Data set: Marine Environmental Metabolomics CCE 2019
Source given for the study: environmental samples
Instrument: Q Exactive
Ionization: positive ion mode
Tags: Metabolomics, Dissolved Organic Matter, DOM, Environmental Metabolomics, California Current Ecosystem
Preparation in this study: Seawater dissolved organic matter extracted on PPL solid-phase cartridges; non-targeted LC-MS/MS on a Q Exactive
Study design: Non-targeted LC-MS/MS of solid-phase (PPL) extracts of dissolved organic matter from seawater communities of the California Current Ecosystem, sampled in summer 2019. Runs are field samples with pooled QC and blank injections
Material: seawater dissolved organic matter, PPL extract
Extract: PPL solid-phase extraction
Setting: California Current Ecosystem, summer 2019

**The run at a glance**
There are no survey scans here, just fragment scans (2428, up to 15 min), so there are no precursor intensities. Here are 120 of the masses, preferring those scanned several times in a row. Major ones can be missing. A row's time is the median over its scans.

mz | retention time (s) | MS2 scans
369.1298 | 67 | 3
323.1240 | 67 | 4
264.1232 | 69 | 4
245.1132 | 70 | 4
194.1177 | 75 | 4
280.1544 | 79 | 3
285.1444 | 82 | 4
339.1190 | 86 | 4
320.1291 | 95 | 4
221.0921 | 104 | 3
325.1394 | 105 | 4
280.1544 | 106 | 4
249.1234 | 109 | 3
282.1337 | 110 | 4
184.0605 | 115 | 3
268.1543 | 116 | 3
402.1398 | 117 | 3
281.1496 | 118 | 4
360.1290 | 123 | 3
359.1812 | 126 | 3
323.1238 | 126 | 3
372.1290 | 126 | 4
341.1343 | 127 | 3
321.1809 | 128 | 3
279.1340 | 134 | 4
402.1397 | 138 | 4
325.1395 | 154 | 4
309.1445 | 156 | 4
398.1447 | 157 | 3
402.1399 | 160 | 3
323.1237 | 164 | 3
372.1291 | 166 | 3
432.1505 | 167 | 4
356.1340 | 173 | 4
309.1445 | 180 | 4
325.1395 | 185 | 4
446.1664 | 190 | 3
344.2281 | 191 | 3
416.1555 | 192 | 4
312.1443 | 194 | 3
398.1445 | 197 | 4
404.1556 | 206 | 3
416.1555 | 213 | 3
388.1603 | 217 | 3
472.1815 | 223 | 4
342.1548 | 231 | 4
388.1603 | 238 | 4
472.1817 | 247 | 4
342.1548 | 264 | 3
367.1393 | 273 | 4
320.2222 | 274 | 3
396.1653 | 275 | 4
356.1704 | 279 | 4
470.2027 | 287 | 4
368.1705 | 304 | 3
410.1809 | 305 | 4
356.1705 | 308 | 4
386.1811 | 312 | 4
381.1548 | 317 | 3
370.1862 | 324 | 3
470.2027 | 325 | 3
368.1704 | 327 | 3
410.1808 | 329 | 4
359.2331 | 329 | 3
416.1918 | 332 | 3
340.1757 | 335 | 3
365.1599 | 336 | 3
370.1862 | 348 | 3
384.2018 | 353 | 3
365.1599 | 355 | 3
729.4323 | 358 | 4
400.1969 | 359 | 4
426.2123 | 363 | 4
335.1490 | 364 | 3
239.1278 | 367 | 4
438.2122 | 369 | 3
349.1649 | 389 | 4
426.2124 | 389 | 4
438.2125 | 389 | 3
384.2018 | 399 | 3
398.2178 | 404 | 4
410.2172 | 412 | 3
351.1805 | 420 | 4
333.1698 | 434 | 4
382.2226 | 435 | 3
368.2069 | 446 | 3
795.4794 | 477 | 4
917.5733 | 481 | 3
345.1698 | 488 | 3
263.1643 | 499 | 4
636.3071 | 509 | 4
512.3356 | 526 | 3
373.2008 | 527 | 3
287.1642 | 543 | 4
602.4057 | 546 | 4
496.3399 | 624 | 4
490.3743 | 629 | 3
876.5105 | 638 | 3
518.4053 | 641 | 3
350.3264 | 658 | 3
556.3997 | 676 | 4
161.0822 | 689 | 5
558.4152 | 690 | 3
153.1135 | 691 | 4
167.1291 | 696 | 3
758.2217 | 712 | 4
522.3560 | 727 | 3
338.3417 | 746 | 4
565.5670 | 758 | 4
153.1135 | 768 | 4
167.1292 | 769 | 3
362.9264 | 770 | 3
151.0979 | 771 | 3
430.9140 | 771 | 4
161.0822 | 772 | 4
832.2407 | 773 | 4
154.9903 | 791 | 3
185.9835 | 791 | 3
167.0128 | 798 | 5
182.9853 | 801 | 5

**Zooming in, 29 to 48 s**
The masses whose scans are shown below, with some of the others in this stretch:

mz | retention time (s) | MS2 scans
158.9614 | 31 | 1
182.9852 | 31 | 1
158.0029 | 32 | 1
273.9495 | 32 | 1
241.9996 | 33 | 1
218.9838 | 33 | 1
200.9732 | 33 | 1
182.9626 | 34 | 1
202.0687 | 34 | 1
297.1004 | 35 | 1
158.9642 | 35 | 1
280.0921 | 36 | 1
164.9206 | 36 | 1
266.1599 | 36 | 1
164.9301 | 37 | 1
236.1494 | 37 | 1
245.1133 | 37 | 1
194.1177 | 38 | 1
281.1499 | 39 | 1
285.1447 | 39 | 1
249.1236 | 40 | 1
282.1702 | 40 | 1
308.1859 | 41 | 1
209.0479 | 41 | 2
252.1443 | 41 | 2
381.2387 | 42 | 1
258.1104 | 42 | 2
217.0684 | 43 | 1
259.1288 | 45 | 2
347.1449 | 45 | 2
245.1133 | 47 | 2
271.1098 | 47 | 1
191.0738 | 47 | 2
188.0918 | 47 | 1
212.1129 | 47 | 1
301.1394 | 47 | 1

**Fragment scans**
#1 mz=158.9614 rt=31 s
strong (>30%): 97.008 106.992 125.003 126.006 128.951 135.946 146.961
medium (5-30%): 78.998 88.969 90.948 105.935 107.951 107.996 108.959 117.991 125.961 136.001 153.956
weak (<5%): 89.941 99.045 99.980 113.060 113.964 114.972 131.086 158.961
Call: Reads as salt cluster ion. (p = 0.97)

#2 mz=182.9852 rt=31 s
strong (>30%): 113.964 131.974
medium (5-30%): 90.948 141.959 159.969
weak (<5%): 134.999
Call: Reads as inorganic or metal-containing ion. (p = 0.80)

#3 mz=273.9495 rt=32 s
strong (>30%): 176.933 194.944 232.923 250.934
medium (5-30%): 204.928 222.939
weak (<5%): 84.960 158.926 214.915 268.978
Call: Reads as inorganic or metal-containing ion. (p = 0.80)

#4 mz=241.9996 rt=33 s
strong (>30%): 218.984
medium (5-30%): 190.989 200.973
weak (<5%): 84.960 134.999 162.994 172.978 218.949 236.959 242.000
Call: Reads as inorganic or metal-containing ion. (p = 0.80)

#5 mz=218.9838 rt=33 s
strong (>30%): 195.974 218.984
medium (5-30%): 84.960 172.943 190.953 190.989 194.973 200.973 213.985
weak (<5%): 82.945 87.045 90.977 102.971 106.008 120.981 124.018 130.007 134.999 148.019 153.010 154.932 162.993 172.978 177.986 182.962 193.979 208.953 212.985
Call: Reads as inorganic or metal-containing ion. (p = 0.80)

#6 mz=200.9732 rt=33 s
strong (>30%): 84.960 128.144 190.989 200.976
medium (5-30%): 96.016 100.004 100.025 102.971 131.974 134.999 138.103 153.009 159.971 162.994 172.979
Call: Likely calcium adduct ion: CaC8H3NO3+. (p = 0.93)

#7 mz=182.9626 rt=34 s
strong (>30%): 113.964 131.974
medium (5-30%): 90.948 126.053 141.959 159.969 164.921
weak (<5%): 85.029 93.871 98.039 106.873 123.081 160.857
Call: Reads as inorganic or metal-containing ion. (p = 0.80)

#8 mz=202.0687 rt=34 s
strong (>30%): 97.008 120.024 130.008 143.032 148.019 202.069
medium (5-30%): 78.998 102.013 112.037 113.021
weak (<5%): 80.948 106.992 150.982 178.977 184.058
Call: Composition C6H13NNaO5+; not identified further. Some main peaks are unassigned, so the spectrum may be mixed.

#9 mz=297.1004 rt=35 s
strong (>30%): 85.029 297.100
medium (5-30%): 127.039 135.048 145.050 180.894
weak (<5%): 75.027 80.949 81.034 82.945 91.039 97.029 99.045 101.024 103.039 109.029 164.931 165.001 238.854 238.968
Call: Precursor loses C6H10O5 to 135.048. Tentative formulas, best first: C11H21O7S+ 0.81. If right, neutral C11H20O7S, [M+H]+. Assuming C11H21O7S+: assigned ions: 145.050 C6H9O4+, 135.048 C5H11O2S+, 127.039 C6H7O3+, 109.029 C6H5O2+, 99.045 C5H7O2+, 97.029 C5H5O2+, 85.029 C4H5O2+, 81.034 C5H5O+. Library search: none.

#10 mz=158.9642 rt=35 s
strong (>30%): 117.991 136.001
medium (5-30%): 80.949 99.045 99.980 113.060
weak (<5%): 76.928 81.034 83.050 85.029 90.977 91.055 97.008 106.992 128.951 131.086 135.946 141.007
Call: Reads as salt cluster ion. A better scan would help confirm this. (p = 0.78)

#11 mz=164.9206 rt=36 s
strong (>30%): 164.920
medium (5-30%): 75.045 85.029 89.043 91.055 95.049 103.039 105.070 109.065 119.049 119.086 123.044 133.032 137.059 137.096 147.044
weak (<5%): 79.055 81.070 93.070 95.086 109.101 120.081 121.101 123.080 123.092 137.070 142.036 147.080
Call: Formula: undetermined. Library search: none.

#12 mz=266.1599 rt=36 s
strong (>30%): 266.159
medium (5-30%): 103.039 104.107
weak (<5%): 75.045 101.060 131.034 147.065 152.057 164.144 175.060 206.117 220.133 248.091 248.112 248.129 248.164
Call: Precursor loses C6H10O5 to 104.107. Tentative formulas, best first: C11H24NO6+ 0.78. Assuming C11H24NO6+: fragments: 152.057 C4H10NO5+, 147.065 C6H11O4+, 103.039 C4H7O3+, 101.060 C5H9O2+, 75.045 C3H7O2+. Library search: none.

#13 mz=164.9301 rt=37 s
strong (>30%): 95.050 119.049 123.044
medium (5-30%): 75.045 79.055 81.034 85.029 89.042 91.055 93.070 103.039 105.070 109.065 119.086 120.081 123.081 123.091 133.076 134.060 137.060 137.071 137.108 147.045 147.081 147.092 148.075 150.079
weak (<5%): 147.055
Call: Formula: undetermined. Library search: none.

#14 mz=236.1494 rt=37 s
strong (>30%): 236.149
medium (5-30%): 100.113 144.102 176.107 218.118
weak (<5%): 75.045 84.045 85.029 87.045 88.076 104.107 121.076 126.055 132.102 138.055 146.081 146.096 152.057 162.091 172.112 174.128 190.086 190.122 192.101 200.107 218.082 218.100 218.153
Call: Ion formula probably C10H22NO5+. The call may need more than this one scan.

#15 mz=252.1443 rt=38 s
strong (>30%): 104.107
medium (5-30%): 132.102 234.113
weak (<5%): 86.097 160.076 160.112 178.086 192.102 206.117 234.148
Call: By mass alone: 132.102 C6H14NO2+, 104.107 C5H14NO+. Commonly read as 104.107 (choline), though other structures fit. Tentative formulas, best first: C10H22NO6+ 0.59. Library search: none.

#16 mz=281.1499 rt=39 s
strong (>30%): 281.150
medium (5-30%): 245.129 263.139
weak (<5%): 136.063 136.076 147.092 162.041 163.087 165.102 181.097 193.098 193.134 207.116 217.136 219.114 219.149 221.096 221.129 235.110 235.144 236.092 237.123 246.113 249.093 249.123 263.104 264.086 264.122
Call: Composition C14H21N2O4+; not identified further.

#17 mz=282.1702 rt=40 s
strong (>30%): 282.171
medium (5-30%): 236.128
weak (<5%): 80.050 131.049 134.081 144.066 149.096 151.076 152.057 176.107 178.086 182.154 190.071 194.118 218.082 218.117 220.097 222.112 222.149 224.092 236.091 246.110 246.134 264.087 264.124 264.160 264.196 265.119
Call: Composition C15H24NO4+; not identified further. (p = 0.98).
Peaks:
  282.171 precursor
  264.160 C15H22NO3+ loss of H2O
  224.092 C11H14NO4+ loss of C4H10
  222.149 C13H20NO2+ loss of C2H4O2
  220.097 C12H14NO3+
  194.118 C11H16NO2+ loss of C4H8O2
  182.154 C11H20NO+ loss of C4H4O3
  176.107 C11H14NO+ loss of C4H10O3
  151.076 C9H11O2+ loss of C6H13NO2
  149.096 C10H13O+ loss of C5H11NO3
  144.066 C6H10NO3+ loss of C9H14O
  134.081 C5H12NO3+ loss of C10H12O
  131.049 C9H7O+
  80.050 C5H6N+

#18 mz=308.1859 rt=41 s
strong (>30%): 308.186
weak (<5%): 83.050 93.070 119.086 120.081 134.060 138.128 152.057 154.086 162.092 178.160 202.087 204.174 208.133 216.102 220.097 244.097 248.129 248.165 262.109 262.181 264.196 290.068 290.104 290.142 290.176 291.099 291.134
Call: Ion formula probably C17H26NO4+. (p = 0.76).
Peaks:
  308.186 precursor
  290.176 C17H24NO3+ loss of H2O
  262.181 C16H24NO2+ loss of CH2O2
  248.165 C15H22NO2+ loss of C2H4O2
  248.129 C14H18NO3+ loss of C3H8O
  220.097 C12H14NO3+ loss of C5H12O
  208.133 C12H18NO2+ loss of C5H8O2
  178.160 C12H20N+ loss of C5H6O4
  162.092 C10H12NO+ loss of C7H14O3
  154.086 C8H12NO2+ loss of C9H14O2
  138.128 C9H16N+ loss of C8H10O4
  134.060 C8H8NO+ loss of C9H18O3
  120.081 C8H10N+ loss of C9H16O4
  119.086 C9H11+ loss of C8H15NO4
  93.070 C7H9+
  83.050 C5H7O+

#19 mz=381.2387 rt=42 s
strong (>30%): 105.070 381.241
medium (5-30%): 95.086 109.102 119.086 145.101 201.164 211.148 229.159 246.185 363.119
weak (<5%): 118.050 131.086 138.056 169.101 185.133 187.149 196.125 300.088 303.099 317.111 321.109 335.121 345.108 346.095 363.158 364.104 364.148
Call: Ion formula probably C20H33N2O5+. This ion alone may not settle the call. (p = 0.86).
Peaks:
  381.241 precursor
  246.185 C16H24NO+ loss of C4H9NO4
  229.159 C16H21O+ loss of C4H12N2O4
  201.164 C15H21+ loss of C5H12N2O5
  187.149 C14H19+ loss of C6H14N2O5
  185.133 C14H17+ loss of C6H16N2O5
  169.101 C13H13+
  138.056 C7H8NO2+
  131.086 C10H11+
  119.086 C9H11+
  118.050 C4H8NO3+
  109.102 C8H13+
  105.070 C8H9+
  95.086 C7H11+

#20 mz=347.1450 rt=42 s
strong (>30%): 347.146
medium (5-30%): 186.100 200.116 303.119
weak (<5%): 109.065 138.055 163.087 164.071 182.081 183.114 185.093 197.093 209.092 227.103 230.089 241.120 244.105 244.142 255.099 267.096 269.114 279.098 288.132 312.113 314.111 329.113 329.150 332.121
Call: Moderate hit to Porphyra-334, COC1=C(NC(C(=O)O)C(C)O)CC(O)(CO)CC1=NCC(=O)O; C14H22N2O8 as [M+H]+. The formula is firmer than the structure.
Peaks:
  347.146 precursor
  303.119 C12H19N2O7+ loss of C2H4O
  288.132 C12H20N2O6+•
  227.103 C10H15N2O4+ loss of C4H8O4
  209.092 C10H13N2O3+ loss of C4H10O5
  197.093 C9H13N2O3+ loss of C5H10O5
  185.093 C8H13N2O3+ loss of C6H10O5
  182.081 C9H12NO3+ loss of C5H11NO5
  163.087 C9H11N2O+ loss of C5H12O7

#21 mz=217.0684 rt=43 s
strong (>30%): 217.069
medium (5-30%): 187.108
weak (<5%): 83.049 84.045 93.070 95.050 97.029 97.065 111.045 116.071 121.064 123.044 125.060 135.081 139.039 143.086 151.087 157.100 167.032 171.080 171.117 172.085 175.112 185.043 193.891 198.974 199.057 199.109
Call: Ion formula probably C7H14NaO6+. A better scan would help confirm this.

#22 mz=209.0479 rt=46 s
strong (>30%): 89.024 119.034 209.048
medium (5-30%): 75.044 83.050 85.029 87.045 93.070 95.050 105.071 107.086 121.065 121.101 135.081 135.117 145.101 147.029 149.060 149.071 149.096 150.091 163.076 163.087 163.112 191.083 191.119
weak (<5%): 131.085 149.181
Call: Tentative formulas, best first: C7H13O5S+ 0.60. If right, neutral C7H12O5S, [M+H]+. Assuming C7H13O5S+: assigned product ions: 147.029 C5H7O5+, 119.034 C4H7O4+, 95.050 C6H7O+, 93.070 C7H9+, 89.024 C3H5O3+, 87.045 C4H7O2+, 85.029 C4H5O2+, 83.050 C5H7O+, 75.044 C3H7O2+. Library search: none.

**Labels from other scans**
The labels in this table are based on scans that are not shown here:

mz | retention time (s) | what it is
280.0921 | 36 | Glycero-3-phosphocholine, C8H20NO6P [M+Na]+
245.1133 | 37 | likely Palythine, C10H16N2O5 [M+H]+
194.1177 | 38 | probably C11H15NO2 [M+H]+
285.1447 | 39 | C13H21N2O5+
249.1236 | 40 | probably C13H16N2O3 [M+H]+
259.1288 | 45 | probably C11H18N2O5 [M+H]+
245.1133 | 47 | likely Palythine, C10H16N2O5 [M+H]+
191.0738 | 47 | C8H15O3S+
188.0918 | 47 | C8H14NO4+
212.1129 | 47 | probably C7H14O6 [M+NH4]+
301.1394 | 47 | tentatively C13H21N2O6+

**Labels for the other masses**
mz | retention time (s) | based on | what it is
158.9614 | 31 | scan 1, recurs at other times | probably a salt cluster ion (perhaps background, or a peak's tail)
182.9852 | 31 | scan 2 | probably an inorganic or metal-containing ion
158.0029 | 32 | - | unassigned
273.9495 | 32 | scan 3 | probably an inorganic or metal-containing ion
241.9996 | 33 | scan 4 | probably an inorganic or metal-containing ion
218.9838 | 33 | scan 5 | probably an inorganic or metal-containing ion
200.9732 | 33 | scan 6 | probably a calcium adduct ion
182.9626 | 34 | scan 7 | probably an inorganic or metal-containing ion
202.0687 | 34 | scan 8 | probably C6H13NNaO5+ (the spectrum may be mixed)
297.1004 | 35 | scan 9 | unassigned
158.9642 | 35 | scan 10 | probably a salt cluster ion
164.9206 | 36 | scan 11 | unassigned
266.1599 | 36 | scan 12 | unassigned
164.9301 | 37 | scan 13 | unassigned
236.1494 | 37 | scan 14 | tentatively C10H22NO5+
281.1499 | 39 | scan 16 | probably C14H21N2O4+
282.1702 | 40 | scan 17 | C15H24NO4+
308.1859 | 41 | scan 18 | tentatively C17H26NO4+
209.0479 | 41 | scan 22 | unassigned
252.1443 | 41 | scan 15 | unassigned
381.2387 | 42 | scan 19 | tentatively C20H33N2O5+
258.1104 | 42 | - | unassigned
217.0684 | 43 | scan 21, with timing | probably [M+Na]+ of the molecule that gives 212.1129 (C7H14O6)
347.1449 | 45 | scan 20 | tentatively Porphyra-334 or an isomer, C14H22N2O8 [M+H]+
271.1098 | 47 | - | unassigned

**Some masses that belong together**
- At 47 s, 2 masses probably come from one molecule, C7H14O6: 212.1129 [M+NH4]+ and 217.0684 [M+Na]+.